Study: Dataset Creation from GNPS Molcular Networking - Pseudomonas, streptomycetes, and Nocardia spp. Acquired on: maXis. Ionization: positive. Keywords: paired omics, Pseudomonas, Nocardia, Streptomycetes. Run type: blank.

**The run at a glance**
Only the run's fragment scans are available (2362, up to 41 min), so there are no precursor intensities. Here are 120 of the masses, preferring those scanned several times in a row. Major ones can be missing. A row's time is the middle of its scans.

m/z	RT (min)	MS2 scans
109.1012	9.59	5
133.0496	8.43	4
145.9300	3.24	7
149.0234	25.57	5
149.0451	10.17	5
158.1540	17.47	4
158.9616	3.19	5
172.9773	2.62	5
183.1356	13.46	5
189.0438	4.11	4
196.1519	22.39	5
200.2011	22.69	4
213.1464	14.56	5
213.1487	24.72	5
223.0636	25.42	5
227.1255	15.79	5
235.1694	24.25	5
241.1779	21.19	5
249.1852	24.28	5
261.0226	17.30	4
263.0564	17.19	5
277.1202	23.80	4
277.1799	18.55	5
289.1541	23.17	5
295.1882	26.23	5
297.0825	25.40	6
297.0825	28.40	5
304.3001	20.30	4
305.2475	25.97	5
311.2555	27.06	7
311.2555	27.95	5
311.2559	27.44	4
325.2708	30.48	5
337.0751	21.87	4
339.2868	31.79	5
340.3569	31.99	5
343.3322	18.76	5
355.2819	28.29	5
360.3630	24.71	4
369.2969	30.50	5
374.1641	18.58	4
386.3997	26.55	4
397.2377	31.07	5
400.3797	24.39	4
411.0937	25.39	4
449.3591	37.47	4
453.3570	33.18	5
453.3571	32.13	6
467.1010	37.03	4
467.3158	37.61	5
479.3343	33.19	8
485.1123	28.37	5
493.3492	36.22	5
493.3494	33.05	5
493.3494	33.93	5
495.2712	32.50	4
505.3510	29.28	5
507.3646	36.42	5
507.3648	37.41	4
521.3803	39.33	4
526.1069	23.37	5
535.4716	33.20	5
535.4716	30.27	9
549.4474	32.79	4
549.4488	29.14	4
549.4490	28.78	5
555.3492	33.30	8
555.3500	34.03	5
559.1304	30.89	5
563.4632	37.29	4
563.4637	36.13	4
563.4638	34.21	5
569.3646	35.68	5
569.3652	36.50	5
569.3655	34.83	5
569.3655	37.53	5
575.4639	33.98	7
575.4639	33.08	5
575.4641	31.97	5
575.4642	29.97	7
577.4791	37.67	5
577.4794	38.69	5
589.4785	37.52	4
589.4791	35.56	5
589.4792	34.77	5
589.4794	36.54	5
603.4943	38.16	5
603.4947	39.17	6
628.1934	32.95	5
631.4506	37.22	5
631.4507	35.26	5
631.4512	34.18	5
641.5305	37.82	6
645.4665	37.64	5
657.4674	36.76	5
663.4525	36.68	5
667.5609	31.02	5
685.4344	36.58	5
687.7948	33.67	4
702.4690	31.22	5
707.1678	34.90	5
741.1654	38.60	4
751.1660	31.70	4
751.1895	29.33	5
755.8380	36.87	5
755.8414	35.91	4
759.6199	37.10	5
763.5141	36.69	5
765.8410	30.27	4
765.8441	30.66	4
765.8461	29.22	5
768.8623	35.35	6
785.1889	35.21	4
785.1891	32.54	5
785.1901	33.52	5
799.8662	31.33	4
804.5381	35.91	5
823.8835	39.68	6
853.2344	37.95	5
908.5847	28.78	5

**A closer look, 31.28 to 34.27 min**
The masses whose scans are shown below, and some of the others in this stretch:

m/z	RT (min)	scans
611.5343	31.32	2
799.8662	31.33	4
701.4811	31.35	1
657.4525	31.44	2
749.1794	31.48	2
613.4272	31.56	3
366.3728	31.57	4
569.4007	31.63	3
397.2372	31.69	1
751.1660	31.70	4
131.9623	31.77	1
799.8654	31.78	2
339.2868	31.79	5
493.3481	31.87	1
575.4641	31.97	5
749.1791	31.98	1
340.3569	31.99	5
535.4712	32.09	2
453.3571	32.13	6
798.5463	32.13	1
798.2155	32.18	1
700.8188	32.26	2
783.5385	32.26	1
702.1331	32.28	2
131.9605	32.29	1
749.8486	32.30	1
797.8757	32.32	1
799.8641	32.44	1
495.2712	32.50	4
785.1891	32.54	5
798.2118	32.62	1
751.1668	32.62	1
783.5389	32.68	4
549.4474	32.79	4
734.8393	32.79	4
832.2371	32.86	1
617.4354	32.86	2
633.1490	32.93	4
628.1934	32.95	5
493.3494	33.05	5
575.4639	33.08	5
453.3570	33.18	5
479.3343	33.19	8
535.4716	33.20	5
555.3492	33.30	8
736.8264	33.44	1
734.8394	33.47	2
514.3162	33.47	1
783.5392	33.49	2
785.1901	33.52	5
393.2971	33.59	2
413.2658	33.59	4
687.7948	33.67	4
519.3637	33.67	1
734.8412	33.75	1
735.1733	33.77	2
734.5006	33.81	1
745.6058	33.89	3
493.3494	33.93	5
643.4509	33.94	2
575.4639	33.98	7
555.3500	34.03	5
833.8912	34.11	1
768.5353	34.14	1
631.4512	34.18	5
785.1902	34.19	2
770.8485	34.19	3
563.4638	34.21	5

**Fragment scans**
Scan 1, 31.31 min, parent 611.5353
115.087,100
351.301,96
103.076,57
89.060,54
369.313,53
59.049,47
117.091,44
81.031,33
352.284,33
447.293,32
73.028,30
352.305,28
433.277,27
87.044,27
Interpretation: Likely formula C36H70N2O5 ([M+H]+, ion C36H71N2O5+). Likely class: Carboxylic acids and derivatives.
Fragment ions:
- 59.049 C3H7O+
- 73.028 C3H5O2+
- 87.044 C4H7O2+
- 103.076 C5H11O2+
- 115.087 C5H11N2O+
- 117.091 C6H13O2+
- 351.301 C21H39N2O2+
- 352.284 C21H38NO3+
- 369.313 C21H41N2O3+
Possible structures for C36H70N2O5 [M+H]+ (probability):
- CCCCCCCCCCCCCC(=O)OC(CCCCCCCC)CCCCCCCC(=O)NC(CCCN)C(=O)O, p=10%
- NAOrn 15:0/16:0, CCCCCCCCCCCCCCC(=O)OC(CCCCCCCC)CCCCCCC(=O)NC(CCCN)C(=O)O, p=6%
- 5-amino-2-(9-decanoyloxyhenicosanoylamino)pentanoic acid, CCCCCCCCCCCCC(CCCCCCCC(=O)NC(CCCN)C(=O)O)OC(=O)CCCCCCCCC, p=4%
- 5-amino-2-(7-henicosanoyloxydecanoylamino)pentanoic acid, CCCCCCCCCCCCCCCCCCCCC(=O)OC(CCC)CCCCCC(=O)NC(CCCN)C(=O)O, p=4%
- 5-amino-2-(9-undecanoyloxyicosanoylamino)pentanoic acid, CCCCCCCCCCCC(CCCCCCCC(=O)NC(CCCN)C(=O)O)OC(=O)CCCCCCCCCC, p=4%
- not listed, p=72%

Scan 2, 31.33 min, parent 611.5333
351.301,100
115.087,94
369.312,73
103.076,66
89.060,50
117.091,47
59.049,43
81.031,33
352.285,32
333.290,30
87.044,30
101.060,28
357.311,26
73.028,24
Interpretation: Tentatively NAOrn 15:0/16:0, CCCCCCCCCCCCCCC(=O)OC(CCCCCCCC)CCCCCCC(=O)NC(CCCN)C(=O)O or a related isomer (C36H70N2O5, [M+H]+).
Fragment ions:
- 59.049 C3H7O+
- 73.028 C3H5O2+
- 87.044 C4H7O2+
- 101.060 C5H9O2+
- 103.076 C5H11O2+
- 115.087 C5H11N2O+
- 117.091 C6H13O2+
- 333.290 C21H37N2O+
- 351.301 C21H39N2O2+
- 352.285 C21H38NO3+
- 357.311 C20H41N2O3+
- 369.312 C21H41N2O3+

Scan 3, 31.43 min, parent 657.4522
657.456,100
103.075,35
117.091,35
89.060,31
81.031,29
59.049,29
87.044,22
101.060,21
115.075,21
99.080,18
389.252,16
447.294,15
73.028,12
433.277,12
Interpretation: Ion formula probably C34H66NaO10+. The call may need more than this one scan.
Fragment ions:
- 59.049 C3H7O+
- 73.028 C3H5O2+
- 81.031 C3H6NaO+
- 87.044 C4H7O2+
- 99.080 C6H11O+
- 101.060 C5H9O2+
- 103.075 C5H11O2+
- 115.075 C6H11O2+
- 117.091 C6H13O2+
- 657.456 C34H66NaO10+ precursor
Possible structures for C34H66O10 [M+Na]+ (probability):
- CCCCCCCCCCCCCCCCCC(=O)OCCOCCOCCOCCOCCOCCOCCOC(C)=O, p=35%
- not listed, p=65%

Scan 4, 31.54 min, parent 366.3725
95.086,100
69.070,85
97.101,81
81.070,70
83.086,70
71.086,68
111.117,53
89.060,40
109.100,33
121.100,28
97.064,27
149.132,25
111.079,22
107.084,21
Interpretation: Tentatively the lipid FA 24:1 amide (C24H47NO, [M+H]+).
Fragment ions:
- 69.070 C5H9+
- 71.086 C5H11+
- 81.070 C6H9+
- 83.086 C6H11+
- 95.086 C7H11+
- 97.064 C6H9O+
- 97.101 C7H13+
- 107.084 C8H11+
- 109.100 C8H13+
- 111.079 C7H11O+
- 111.117 C8H15+
- 121.100 C9H13+
- 149.132 C11H17+

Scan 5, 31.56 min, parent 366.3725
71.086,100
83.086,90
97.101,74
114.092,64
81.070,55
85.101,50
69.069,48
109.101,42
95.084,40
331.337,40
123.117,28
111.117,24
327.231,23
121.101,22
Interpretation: Likely formula C24H47NO ([M+H]+, ion C24H48NO+). Likely class: Fatty Acyls.
Fragment ions:
- 69.069 C5H9+
- 71.086 C5H11+
- 81.070 C6H9+
- 83.086 C6H11+
- 85.101 C6H13+
- 95.084 C7H11+
- 97.101 C7H13+
- 109.101 C8H13+
- 111.117 C8H15+
- 114.092 C6H12NO+
- 121.101 C9H13+
- 123.117 C9H15+
- 331.337 C24H43+ (loss of H2O + NH3)

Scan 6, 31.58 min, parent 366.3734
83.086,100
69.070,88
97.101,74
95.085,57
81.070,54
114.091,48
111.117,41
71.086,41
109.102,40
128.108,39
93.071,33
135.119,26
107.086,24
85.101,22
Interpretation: Likely the lipid FA 24:1 amide (C24H47NO, [M+H]+).
Fragment ions:
- 69.070 C5H9+
- 71.086 C5H11+
- 81.070 C6H9+
- 83.086 C6H11+
- 85.101 C6H13+
- 93.071 C7H9+
- 95.085 C7H11+
- 97.101 C7H13+
- 107.086 C8H11+
- 109.102 C8H13+
- 111.117 C8H15+
- 114.091 C6H12NO+
- 128.108 C7H14NO+
- 135.119 C10H15+

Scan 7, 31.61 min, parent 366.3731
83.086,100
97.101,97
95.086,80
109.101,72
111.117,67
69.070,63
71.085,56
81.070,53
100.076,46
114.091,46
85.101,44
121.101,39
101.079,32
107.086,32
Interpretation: Likely the lipid FA 24:1 amide (C24H47NO, [M+H]+).
Fragment ions:
- 69.070 C5H9+
- 71.085 C5H11+
- 81.070 C6H9+
- 83.086 C6H11+
- 85.101 C6H13+
- 95.086 C7H11+
- 97.101 C7H13+
- 100.076 C5H10NO+
- 107.086 C8H11+
- 109.101 C8H13+
- 111.117 C8H15+
- 114.091 C6H12NO+
- 121.101 C9H13+

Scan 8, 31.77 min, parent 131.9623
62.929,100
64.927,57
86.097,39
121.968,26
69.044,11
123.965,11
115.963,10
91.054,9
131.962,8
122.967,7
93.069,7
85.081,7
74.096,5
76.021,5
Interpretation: Likely inorganic or metal-containing ion.

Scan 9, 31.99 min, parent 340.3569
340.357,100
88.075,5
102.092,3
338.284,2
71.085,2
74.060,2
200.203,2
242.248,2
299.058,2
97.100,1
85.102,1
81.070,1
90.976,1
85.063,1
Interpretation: Likely formula C22H45NO ([M+H]+, ion C22H46NO+).
Fragment ions:
- 71.085 C5H11+
- 74.060 C3H8NO+
- 81.070 C6H9+
- 85.063 C5H9O+
- 85.102 C6H13+
- 88.075 C4H10NO+
- 97.100 C7H13+
- 102.092 C5H12NO+
- 200.203 C12H26NO+
- 242.248 C15H32NO+ (loss of C7H14)
- 340.357 C22H46NO+ precursor
Possible structures for C22H45NO [M+H]+ (probability):
- Docosanamide, CCCCCCCCCCCCCCCCCCCCCC(N)=O, p=38%
- not listed, p=62%

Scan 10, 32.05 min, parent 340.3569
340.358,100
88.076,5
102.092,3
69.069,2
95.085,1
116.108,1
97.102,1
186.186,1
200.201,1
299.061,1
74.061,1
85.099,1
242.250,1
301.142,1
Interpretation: Likely formula C22H45NO ([M+H]+, ion C22H46NO+).
Fragment ions:
- 69.069 C5H9+
- 74.061 C3H8NO+
- 85.099 C6H13+
- 88.076 C4H10NO+
- 95.085 C7H11+
- 97.102 C7H13+
- 102.092 C5H12NO+
- 116.108 C6H14NO+
- 186.186 C11H24NO+
- 200.201 C12H26NO+
- 242.250 C15H32NO+ (loss of C7H14)
- 340.358 C22H46NO+ precursor
Possible structures for C22H45NO [M+H]+ (probability):
- Docosanamide, CCCCCCCCCCCCCCCCCCCCCC(N)=O, p=49%
- amylamine-C17:0, CCCCCCCCCCCCCCCCC(=O)NCCCCC, p=4%
- N-decyldodecanamide, CCCCCCCCCCCC(=O)NCCCCCCCCCC, p=4%
- CCCCCCCCCCCCCCC(=O)NCCCCCCC (in silico), p=4%
- not listed, p=39%

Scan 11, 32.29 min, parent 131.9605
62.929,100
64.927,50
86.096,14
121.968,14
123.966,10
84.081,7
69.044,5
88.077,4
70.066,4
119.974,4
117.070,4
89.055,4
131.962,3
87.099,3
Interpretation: Likely inorganic or metal-containing ion.

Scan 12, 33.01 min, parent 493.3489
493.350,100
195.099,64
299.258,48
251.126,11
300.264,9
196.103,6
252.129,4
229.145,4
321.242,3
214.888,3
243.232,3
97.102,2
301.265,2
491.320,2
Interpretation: Ion formula probably C27H50NaO6+.
Fragment ions:
- 195.099 C9H16NaO3+
- 229.145 C12H21O4+
- 243.232 C15H31O2+
- 299.258 C18H35O3+
- 493.350 C27H50NaO6+ precursor

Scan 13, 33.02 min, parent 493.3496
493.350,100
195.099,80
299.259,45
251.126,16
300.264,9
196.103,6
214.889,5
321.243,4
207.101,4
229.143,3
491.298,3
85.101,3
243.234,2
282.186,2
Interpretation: Ion formula probably C27H50NaO6+.
Fragment ions:
- 195.099 C9H16NaO3+
- 299.259 C18H35O3+
- 493.350 C27H50NaO6+ precursor

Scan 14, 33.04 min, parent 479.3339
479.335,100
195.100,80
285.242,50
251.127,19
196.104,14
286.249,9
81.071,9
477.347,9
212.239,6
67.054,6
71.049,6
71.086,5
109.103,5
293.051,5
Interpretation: Likely formula C26H48O6 ([M+Na]+, ion C26H48NaO6+). Likely class: Glycerolipids.
Fragment ions:
- 67.054 C5H7+
- 71.049 C4H7O+
- 71.086 C5H11+
- 81.071 C6H9+
- 109.103 C8H13+
- 195.100 C9H16NaO3+
- 285.242 C17H33O3+
- 479.335 C26H48NaO6+ precursor

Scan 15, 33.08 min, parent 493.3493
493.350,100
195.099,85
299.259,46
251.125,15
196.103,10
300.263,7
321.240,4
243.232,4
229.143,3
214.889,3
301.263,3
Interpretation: Ion formula probably C27H50NaO6+.
Fragment ions:
- 195.099 C9H16NaO3+
- 243.232 C15H31O2+
- 251.125 C12H20NaO4+
- 299.259 C18H35O3+
- 493.350 C27H50NaO6+ precursor

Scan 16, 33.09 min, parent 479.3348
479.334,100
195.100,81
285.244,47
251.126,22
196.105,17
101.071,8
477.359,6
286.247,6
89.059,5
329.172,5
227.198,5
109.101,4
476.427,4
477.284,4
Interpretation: Likely formula C26H48O6 ([M+Na]+, ion C26H48NaO6+). This scan alone may not settle the call.
Fragment ions:
- 227.198 C14H27O2+
- 285.244 C17H33O3+
- 479.334 C26H48NaO6+ precursor

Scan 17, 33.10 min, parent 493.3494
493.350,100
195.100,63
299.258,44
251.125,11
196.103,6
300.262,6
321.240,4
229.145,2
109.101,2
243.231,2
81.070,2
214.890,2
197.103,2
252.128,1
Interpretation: Ion formula probably C27H50NaO6+.
Fragment ions:
- 299.258 C18H35O3+
- 493.350 C27H50NaO6+ precursor

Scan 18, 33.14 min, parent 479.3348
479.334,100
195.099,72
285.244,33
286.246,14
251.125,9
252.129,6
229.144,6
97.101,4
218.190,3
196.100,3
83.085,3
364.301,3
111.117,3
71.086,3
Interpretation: Likely formula C26H48O6 ([M+Na]+, ion C26H48NaO6+).
Fragment ions:
- 83.085 C6H11+
- 97.101 C7H13+
- 111.117 C8H15+
- 195.099 C9H16NaO3+
- 251.125 C12H20NaO4+
- 285.244 C17H33O3+
- 479.334 C26H48NaO6+ precursor

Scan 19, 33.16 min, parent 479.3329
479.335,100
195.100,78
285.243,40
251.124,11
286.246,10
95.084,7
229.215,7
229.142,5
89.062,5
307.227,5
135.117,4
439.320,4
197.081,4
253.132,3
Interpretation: Likely formula C26H48O6 ([M+Na]+, ion C26H48NaO6+). This scan alone may not settle the call.
Fragment ions:
- 135.117 C10H15+
- 197.081 C10H13O4+
- 229.215 C14H29O2+
- 251.124 C12H20NaO4+
- 285.243 C17H33O3+
- 479.335 C26H48NaO6+ precursor

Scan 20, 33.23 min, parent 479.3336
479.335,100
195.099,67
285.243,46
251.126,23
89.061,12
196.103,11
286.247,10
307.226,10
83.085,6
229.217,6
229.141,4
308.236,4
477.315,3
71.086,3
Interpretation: Likely formula C26H48O6 ([M+Na]+, ion C26H48NaO6+).
Fragment ions:
- 71.086 C5H11+
- 83.085 C6H11+
- 195.099 C9H16NaO3+
- 229.141 C10H22NaO4+
- 229.217 C14H29O2+
- 285.243 C17H33O3+
- 479.335 C26H48NaO6+ precursor

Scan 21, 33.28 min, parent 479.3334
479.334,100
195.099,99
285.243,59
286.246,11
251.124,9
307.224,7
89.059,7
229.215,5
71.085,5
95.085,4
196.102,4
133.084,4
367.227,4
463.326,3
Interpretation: Likely formula C26H48O6 ([M+Na]+, ion C26H48NaO6+). Likely class: Glycerolipids.
Fragment ions:
- 71.085 C5H11+
- 195.099 C9H16NaO3+
- 229.215 C14H29O2+
- 251.124 C12H20NaO4+
- 285.243 C17H33O3+
- 479.334 C26H48NaO6+ precursor

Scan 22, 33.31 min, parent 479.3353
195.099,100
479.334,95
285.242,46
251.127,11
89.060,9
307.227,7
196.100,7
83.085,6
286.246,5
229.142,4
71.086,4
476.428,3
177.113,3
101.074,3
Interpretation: Likely formula C26H48O6 ([M+Na]+, ion C26H48NaO6+).
Fragment ions:
- 83.085 C6H11+
- 195.099 C9H16NaO3+
- 285.242 C17H33O3+
- 479.334 C26H48NaO6+ precursor

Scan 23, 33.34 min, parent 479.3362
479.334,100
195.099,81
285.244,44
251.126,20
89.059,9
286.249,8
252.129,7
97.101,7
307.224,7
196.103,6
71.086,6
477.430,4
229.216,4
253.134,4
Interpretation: Likely formula C26H48O6 ([M+Na]+, ion C26H48NaO6+).
Fragment ions:
- 71.086 C5H11+
- 97.101 C7H13+
- 195.099 C9H16NaO3+
- 229.216 C14H29O2+
- 285.244 C17H33O3+
- 479.334 C26H48NaO6+ precursor

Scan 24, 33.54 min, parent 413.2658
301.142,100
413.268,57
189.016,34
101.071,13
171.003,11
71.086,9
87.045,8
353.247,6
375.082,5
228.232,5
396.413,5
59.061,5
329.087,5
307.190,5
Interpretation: Composition C24H38NaO4+; not identified further.
Fragment ions:
- 71.086 C5H11+
- 87.045 C4H7O2+
- 189.016 C8H6NaO4+
- 301.142 C16H22NaO4+
- 413.268 C24H38NaO4+ precursor
Possible structures for C24H38O4 [M+Na]+ (probability):
- Dioctyl Phthalate, CCCCCCCCOC(=O)c1ccccc1C(=O)OCCCCCCCC, p=25%
- Diisooctyl phthalate, CC(C)CCCCCOC(=O)c1ccccc1C(=O)OCCCCCC(C)C, p=16%
- CCCCCCC(C)OC(=O)c1ccccc1C(=O)OC(C)CCCCCC, p=9%
- not listed, p=50%

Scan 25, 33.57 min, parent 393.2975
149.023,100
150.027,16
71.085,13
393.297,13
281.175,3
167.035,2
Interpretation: Likely formula C22H42O4 ([M+Na]+, ion C22H42NaO4+).

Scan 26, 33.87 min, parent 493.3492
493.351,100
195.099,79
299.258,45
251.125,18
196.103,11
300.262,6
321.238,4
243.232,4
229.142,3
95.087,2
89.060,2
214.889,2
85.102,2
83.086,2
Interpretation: Ion formula probably C27H50NaO6+.
Fragment ions:
- 195.099 C9H16NaO3+
- 243.232 C15H31O2+
- 251.125 C12H20NaO4+
- 299.258 C18H35O3+
- 321.238 C18H34NaO3+
- 493.351 C27H50NaO6+ precursor

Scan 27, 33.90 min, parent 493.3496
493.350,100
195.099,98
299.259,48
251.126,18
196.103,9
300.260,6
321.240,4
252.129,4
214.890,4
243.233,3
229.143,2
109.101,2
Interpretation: Ion formula probably C27H50NaO6+.
Fragment ions:
- 195.099 C9H16NaO3+
- 299.259 C18H35O3+
- 493.350 C27H50NaO6+ precursor

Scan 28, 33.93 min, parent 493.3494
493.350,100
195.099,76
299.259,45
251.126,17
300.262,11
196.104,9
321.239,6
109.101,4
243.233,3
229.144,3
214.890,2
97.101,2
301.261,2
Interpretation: Ion formula probably C27H50NaO6+.
Fragment ions:
- 195.099 C9H16NaO3+
- 243.233 C15H31O2+
- 299.259 C18H35O3+
- 493.350 C27H50NaO6+ precursor

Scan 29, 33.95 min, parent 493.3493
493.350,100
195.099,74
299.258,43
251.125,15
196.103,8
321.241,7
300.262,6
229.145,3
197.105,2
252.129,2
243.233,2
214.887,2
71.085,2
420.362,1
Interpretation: Ion formula probably C27H50NaO6+.
Fragment ions:
- 195.099 C9H16NaO3+
- 251.125 C12H20NaO4+
- 299.258 C18H35O3+
- 493.350 C27H50NaO6+ precursor

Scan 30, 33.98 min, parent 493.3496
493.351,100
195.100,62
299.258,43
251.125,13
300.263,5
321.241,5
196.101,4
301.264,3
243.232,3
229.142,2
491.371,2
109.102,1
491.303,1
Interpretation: Ion formula probably C27H50NaO6+.
Fragment ions:
- 243.232 C15H31O2+
- 251.125 C12H20NaO4+
- 299.258 C18H35O3+
- 493.351 C27H50NaO6+ precursor

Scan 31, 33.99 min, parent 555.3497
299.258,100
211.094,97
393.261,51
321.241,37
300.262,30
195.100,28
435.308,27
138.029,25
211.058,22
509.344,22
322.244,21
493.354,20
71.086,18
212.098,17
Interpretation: Ion formula probably C26H47N6O7+. The call may need more than this one scan.
Fragment ions:
- 71.086 C5H11+
- 138.029 C5H4N3O2+
- 322.244 C13H32N5O4+
- 493.354 C25H45N6O4+ (loss of CH2O3)
- 509.344 C25H45N6O5+ (loss of CH2O2)

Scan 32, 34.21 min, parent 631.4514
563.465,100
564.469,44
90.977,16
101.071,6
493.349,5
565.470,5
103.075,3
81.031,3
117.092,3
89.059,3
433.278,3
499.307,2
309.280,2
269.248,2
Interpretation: Ion formula probably C38H63O7+. Another ion of the same compound would help confirm this.
Fragment ions:
- 493.349 C29H49O6+

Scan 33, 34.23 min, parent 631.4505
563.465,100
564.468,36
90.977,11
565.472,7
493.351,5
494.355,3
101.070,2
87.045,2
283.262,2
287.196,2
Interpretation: Ion formula probably C38H63O7+. Another ion of the same compound would help confirm this.
Fragment ions:
- 493.351 C29H49O6+

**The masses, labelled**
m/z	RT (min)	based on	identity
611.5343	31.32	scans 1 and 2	tentatively NAOrn 15:0/16:0 or an isomer, C36H70N2O5 [M+H]+
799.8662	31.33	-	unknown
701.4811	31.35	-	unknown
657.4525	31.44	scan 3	tentatively C34H66NaO10+
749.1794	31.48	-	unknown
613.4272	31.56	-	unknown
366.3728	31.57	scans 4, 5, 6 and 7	likely FA 24:1 amide, C24H47NO [M+H]+, usually a lab contaminant
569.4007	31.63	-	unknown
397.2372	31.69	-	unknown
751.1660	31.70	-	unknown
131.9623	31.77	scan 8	probably an inorganic or metal-containing ion
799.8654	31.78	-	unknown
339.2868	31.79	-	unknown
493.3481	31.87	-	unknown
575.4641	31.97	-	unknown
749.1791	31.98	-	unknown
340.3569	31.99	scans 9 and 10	probably C22H45NO [M+H]+
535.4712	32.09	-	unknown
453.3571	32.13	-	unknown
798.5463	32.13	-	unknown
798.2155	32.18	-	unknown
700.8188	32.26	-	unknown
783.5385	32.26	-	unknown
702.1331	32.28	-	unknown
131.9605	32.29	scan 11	probably an inorganic or metal-containing ion
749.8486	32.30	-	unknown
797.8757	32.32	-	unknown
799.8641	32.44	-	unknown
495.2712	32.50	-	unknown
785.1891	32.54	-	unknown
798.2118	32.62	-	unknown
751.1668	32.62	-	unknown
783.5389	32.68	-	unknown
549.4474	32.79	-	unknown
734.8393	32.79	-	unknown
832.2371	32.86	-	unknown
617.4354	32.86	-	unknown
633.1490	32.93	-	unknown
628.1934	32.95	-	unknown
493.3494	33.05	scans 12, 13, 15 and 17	tentatively C27H50NaO6+
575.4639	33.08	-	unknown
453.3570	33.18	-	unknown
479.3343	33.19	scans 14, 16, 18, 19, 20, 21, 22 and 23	probably C26H48O6 [M+Na]+
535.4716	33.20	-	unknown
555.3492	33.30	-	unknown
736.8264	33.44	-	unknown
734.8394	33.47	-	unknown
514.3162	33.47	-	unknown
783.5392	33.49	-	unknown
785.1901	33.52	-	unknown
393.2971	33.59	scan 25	probably C22H42O4 [M+Na]+
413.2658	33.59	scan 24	C24H38NaO4+
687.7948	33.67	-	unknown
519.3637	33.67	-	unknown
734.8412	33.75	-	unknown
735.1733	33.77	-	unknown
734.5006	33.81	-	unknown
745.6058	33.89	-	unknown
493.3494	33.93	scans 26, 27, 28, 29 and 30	tentatively C27H50NaO6+
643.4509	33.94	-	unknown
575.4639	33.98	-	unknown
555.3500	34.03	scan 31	tentatively C26H47N6O7+
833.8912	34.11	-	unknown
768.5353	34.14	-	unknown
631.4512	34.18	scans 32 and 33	tentatively C38H63O7+
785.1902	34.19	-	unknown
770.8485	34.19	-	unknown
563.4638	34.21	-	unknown